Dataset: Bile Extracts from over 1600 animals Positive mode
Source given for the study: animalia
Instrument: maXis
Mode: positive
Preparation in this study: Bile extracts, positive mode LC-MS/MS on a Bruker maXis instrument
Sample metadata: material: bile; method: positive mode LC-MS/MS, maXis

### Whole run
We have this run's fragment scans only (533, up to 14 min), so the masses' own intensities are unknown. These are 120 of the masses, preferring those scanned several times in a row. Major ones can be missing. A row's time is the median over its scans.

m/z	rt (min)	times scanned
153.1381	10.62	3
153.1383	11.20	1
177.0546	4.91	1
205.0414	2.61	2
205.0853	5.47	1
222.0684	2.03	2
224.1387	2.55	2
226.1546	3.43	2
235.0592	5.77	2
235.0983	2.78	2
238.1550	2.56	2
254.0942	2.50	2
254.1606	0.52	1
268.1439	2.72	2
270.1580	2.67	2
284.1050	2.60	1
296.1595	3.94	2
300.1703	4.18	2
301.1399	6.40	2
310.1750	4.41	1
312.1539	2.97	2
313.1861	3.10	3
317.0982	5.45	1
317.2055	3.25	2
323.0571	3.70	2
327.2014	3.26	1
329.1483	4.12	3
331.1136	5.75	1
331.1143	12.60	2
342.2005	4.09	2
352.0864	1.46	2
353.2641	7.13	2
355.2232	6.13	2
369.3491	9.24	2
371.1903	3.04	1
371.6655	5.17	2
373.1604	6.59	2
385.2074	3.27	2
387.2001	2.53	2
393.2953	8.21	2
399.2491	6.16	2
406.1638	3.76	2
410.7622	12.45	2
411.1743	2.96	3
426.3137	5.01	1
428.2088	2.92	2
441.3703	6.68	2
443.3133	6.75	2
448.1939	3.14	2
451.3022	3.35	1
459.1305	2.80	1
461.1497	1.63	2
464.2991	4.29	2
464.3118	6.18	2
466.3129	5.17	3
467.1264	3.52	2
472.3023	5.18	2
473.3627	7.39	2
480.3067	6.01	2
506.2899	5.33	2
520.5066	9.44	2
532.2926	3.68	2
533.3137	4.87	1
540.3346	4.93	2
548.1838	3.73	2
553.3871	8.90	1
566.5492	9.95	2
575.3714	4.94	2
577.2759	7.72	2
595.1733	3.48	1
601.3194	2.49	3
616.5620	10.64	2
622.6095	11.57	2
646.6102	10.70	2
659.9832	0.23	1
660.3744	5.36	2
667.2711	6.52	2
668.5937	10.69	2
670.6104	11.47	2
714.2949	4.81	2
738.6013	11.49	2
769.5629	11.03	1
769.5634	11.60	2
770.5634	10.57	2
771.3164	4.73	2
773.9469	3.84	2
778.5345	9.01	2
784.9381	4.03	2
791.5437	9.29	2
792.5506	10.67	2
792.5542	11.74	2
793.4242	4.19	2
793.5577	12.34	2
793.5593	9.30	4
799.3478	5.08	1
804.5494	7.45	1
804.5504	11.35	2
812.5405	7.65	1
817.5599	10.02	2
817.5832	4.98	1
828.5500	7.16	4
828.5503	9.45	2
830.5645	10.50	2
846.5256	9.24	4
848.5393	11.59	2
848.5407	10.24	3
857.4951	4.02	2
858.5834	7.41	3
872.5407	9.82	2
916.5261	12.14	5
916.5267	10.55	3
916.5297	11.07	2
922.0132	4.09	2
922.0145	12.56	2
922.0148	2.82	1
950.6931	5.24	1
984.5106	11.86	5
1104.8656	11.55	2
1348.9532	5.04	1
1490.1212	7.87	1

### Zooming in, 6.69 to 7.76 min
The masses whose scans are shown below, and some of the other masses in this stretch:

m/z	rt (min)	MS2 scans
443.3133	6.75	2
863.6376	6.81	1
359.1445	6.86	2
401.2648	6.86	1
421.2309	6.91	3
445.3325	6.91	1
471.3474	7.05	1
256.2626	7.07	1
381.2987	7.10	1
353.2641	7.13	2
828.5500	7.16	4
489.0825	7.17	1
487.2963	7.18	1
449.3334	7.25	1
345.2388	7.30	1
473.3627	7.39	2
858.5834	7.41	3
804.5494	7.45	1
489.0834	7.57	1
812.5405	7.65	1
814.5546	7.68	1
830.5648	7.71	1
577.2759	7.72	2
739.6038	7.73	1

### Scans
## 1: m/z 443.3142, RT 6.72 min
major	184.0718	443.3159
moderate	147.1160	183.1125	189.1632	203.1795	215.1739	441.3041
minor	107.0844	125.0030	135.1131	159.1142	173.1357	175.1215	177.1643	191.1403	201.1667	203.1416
Low-mass fragments fit 147.1160 C11H15+, 107.0844 C8H11+.

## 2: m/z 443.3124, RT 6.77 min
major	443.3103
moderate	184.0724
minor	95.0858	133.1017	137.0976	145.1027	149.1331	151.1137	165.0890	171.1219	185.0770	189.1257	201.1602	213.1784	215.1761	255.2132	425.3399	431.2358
Low-mass fragments fit 95.0858 C7H11+.

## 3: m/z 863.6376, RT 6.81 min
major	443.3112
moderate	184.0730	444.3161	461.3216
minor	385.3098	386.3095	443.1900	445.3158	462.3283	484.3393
The ion is C52H88NaO8+. Likely class: Steroids and steroid derivatives.

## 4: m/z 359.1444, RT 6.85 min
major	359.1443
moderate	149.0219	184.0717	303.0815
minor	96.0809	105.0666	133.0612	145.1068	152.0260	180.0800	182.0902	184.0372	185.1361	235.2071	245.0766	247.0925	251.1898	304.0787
Neutral losses: C4H8 to 303.0815. Low-mass fragments fit 145.1068 C5H13N4O+, 96.0809 C6H10N+.

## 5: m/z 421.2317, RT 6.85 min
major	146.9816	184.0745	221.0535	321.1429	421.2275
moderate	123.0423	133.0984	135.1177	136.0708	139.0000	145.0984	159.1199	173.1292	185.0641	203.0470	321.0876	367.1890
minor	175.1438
Not annotated.

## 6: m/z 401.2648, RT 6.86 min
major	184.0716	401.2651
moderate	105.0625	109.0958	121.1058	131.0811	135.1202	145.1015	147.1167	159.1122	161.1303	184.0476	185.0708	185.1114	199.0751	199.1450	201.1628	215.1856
Low-mass fragments fit 147.1167 C11H15+, 145.1015 C11H13+.

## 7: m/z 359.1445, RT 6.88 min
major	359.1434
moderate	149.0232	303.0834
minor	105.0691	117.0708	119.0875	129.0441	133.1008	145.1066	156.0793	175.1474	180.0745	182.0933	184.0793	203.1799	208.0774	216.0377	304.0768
Best ion formula, uncertain: C18H24NaO6+.
Peak formulas, by exact mass: 359.1434 C18H24NaO6+ (precursor) | 303.0834 C14H16NaO6+ (loss of C4H8) | 182.0933 C10H14O3+• | 175.1474 C13H19+ (loss of C5H5NaO6) | 149.0232 C8H5O3+ | 133.1008 C10H13+ | 105.0691 C8H9+
Chance of each structure for C18H24O6 [M+Na]+: Butylphthalyl butylglycolate, CCCCOC(=O)COC(=O)c1ccccc1C(=O)OCCCC, p=0.18 | other, p=0.82

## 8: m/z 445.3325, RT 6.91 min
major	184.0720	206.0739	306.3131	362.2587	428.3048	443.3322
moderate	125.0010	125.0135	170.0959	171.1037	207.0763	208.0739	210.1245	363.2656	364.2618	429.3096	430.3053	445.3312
Neutral losses: NH3 to 428.3048. Low-mass fragments fit 170.0959 C12H12N+.

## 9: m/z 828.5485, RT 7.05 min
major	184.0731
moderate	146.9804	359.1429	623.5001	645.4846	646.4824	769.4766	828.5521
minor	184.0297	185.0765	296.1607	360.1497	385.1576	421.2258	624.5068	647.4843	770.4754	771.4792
Best ion formula, uncertain: C46H80NNaO8P+.
Peak formulas, by exact mass: 828.5521 C46H80NNaO8P+ (precursor) | 769.4766 C43H71NaO8P+ (loss of C3H9N) | 146.9804 C2H5NaO4P+

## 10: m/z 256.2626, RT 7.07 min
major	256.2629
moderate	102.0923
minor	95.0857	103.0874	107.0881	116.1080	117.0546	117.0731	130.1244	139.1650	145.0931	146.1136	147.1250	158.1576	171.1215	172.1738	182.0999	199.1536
Best ion formula, uncertain: C16H34NO+. A better scan would help confirm this.

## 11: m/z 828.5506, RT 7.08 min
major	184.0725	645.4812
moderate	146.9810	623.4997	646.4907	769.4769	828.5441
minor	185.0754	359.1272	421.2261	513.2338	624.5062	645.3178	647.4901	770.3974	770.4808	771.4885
Best ion formula, uncertain: C46H80NNaO8P+. Likely class: Glycerophospholipids.
Peak formulas, by exact mass: 828.5441 C46H80NNaO8P+ (precursor) | 771.4885 C43H73NaO8P+ (loss of C3H7N) | 769.4769 C43H71NaO8P+ (loss of C3H9N) | 146.9810 C2H5NaO4P+

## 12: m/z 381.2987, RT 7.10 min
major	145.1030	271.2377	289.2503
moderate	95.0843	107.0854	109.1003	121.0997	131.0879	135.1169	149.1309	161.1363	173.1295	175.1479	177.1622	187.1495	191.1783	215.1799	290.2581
Tentatively the lipid MG 20:3 (C23H40O4, [M+H]+).
Peak formulas, by exact mass: 290.2581 C20H34O+• | 289.2503 C20H33O+ (loss of C3H8O3) | 191.1783 C14H23+ (loss of C9H18O4) | 177.1622 C13H21+ | 175.1479 C13H19+ | 149.1309 C11H17+ | 135.1169 C10H15+ | 121.0997 C9H13+ | 109.1003 C8H13+ | 107.0854 C8H11+ | 95.0843 C7H11+

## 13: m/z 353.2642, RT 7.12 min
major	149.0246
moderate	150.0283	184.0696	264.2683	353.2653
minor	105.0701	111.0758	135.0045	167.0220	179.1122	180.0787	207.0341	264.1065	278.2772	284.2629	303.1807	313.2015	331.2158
Best ion formula, uncertain: C19H38NaO4+. This ion alone may not settle the call.

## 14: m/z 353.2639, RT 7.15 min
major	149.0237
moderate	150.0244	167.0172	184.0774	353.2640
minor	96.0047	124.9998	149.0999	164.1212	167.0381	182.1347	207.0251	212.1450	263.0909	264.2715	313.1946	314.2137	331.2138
Best ion formula, uncertain: C19H38NaO4+. This ion alone may not settle the call.

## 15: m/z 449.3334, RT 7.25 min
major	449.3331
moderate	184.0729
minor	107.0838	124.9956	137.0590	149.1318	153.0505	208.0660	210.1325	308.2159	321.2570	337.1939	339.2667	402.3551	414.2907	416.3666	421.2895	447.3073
Low-mass fragments fit 149.1318 C11H17+.

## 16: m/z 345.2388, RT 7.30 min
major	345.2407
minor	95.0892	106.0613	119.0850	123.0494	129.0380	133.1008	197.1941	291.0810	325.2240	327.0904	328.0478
Best ion formula, uncertain: C20H34NaO3+. This ion alone may not settle the call.

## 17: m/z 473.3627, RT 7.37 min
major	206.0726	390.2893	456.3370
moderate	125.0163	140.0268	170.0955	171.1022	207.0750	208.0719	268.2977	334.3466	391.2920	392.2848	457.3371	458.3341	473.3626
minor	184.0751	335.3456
Neutral losses: NH3 to 456.3370. Low-mass fragments fit 170.0955 C12H12N+.

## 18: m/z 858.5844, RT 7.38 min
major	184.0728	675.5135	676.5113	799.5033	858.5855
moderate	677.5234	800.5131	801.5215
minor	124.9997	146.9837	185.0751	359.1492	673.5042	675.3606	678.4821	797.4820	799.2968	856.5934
Best ion formula, uncertain: C48H84NNaO8P+. What was isolated is the M+2 isotope of that ion.

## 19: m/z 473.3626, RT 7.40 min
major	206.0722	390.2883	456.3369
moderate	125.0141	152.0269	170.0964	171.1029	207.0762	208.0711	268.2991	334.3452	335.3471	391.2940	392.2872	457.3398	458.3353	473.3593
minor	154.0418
Neutral losses: NH3 to 456.3369. Low-mass fragments fit 170.0964 C12H12N+.

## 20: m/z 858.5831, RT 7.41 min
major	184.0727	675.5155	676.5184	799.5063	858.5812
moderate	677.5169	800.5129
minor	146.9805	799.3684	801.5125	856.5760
Best ion formula, uncertain: C48H84NNaO8P+. What was isolated is the M+2 isotope of that ion.

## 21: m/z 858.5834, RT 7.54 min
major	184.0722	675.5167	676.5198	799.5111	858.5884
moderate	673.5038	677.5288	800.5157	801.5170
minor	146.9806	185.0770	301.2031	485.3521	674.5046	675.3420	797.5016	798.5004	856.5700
Best ion formula, uncertain: C48H84NNaO8P+. What was isolated is the M+2 isotope of that ion.

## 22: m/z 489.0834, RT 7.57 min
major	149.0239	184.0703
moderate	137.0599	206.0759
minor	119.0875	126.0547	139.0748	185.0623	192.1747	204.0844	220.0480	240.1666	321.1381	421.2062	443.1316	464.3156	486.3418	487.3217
Low-mass fragments fit 137.0599 C8H9O2+, 126.0547 C6H8NO2+.

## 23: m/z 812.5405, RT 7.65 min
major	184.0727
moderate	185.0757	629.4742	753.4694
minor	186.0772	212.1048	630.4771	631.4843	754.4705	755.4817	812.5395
Best ion formula, uncertain: C42H80NNaO10P+. This ion alone may not settle the call.

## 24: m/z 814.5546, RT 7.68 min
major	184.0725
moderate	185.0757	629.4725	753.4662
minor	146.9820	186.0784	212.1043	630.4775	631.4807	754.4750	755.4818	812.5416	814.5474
Tentatively the lipid PC 36:4;O2 (C44H80NO10P, [M+H]+).
Peak formulas, by exact mass: 755.4818 C41H72O10P+ (loss of C3H9N) | 631.4807 C39H68O4P+ (loss of C5H13NO6) | 184.0725 C5H15NO4P+

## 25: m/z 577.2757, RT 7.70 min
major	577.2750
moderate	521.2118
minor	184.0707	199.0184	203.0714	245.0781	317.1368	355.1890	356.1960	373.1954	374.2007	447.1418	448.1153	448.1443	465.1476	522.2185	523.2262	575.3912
Likely formula C32H42O8 ([M+Na]+, ion C32H42NaO8+).
Peak formulas, by exact mass: 577.2750 C32H42NaO8+ (precursor) | 523.2262 C28H36NaO8+ (loss of C4H6) | 522.2185 C28H35NaO8+• | 521.2118 C28H34NaO8+ (loss of C4H8) | 465.1476 C24H26NaO8+ (loss of C8H16) | 447.1418 C24H24NaO7+ (loss of C8H18O) | 355.1890 C22H27O4+ | 317.1368 C18H21O5+ | 245.0781 C12H14NaO4+

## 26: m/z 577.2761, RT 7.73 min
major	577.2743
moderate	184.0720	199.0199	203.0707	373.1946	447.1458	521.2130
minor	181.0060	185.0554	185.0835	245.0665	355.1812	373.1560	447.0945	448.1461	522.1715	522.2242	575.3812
Neutral losses: C4H8 to 521.2130.

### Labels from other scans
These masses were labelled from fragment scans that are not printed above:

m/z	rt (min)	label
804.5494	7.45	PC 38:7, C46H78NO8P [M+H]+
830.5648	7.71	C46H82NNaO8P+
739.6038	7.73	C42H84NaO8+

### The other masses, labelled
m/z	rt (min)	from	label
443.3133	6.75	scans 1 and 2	unassigned
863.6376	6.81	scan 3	C52H88NaO8+
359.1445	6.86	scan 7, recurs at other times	tentatively C18H24NaO6+ (perhaps background, or a peak's tail)
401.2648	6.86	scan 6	unassigned
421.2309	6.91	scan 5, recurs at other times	unassigned (perhaps background, or a peak's tail)
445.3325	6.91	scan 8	unassigned
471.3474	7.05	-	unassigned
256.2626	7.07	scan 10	tentatively C16H34NO+
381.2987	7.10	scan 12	tentatively MG 20:3, C23H40O4 [M+H]+
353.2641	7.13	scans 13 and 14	tentatively C19H38NaO4+
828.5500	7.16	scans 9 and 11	tentatively C46H80NNaO8P+
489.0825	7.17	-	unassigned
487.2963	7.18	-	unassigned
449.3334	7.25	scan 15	unassigned
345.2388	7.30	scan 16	tentatively C20H34NaO3+
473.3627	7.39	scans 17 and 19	unassigned
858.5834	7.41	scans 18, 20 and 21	perhaps an isotope peak of C48H84NNaO8P+
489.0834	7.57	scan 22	unassigned
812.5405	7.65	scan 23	tentatively C42H80NNaO10P+
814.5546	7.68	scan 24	tentatively PC 36:4;O2, C44H80NO10P [M+H]+
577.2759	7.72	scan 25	probably C32H42O8 [M+Na]+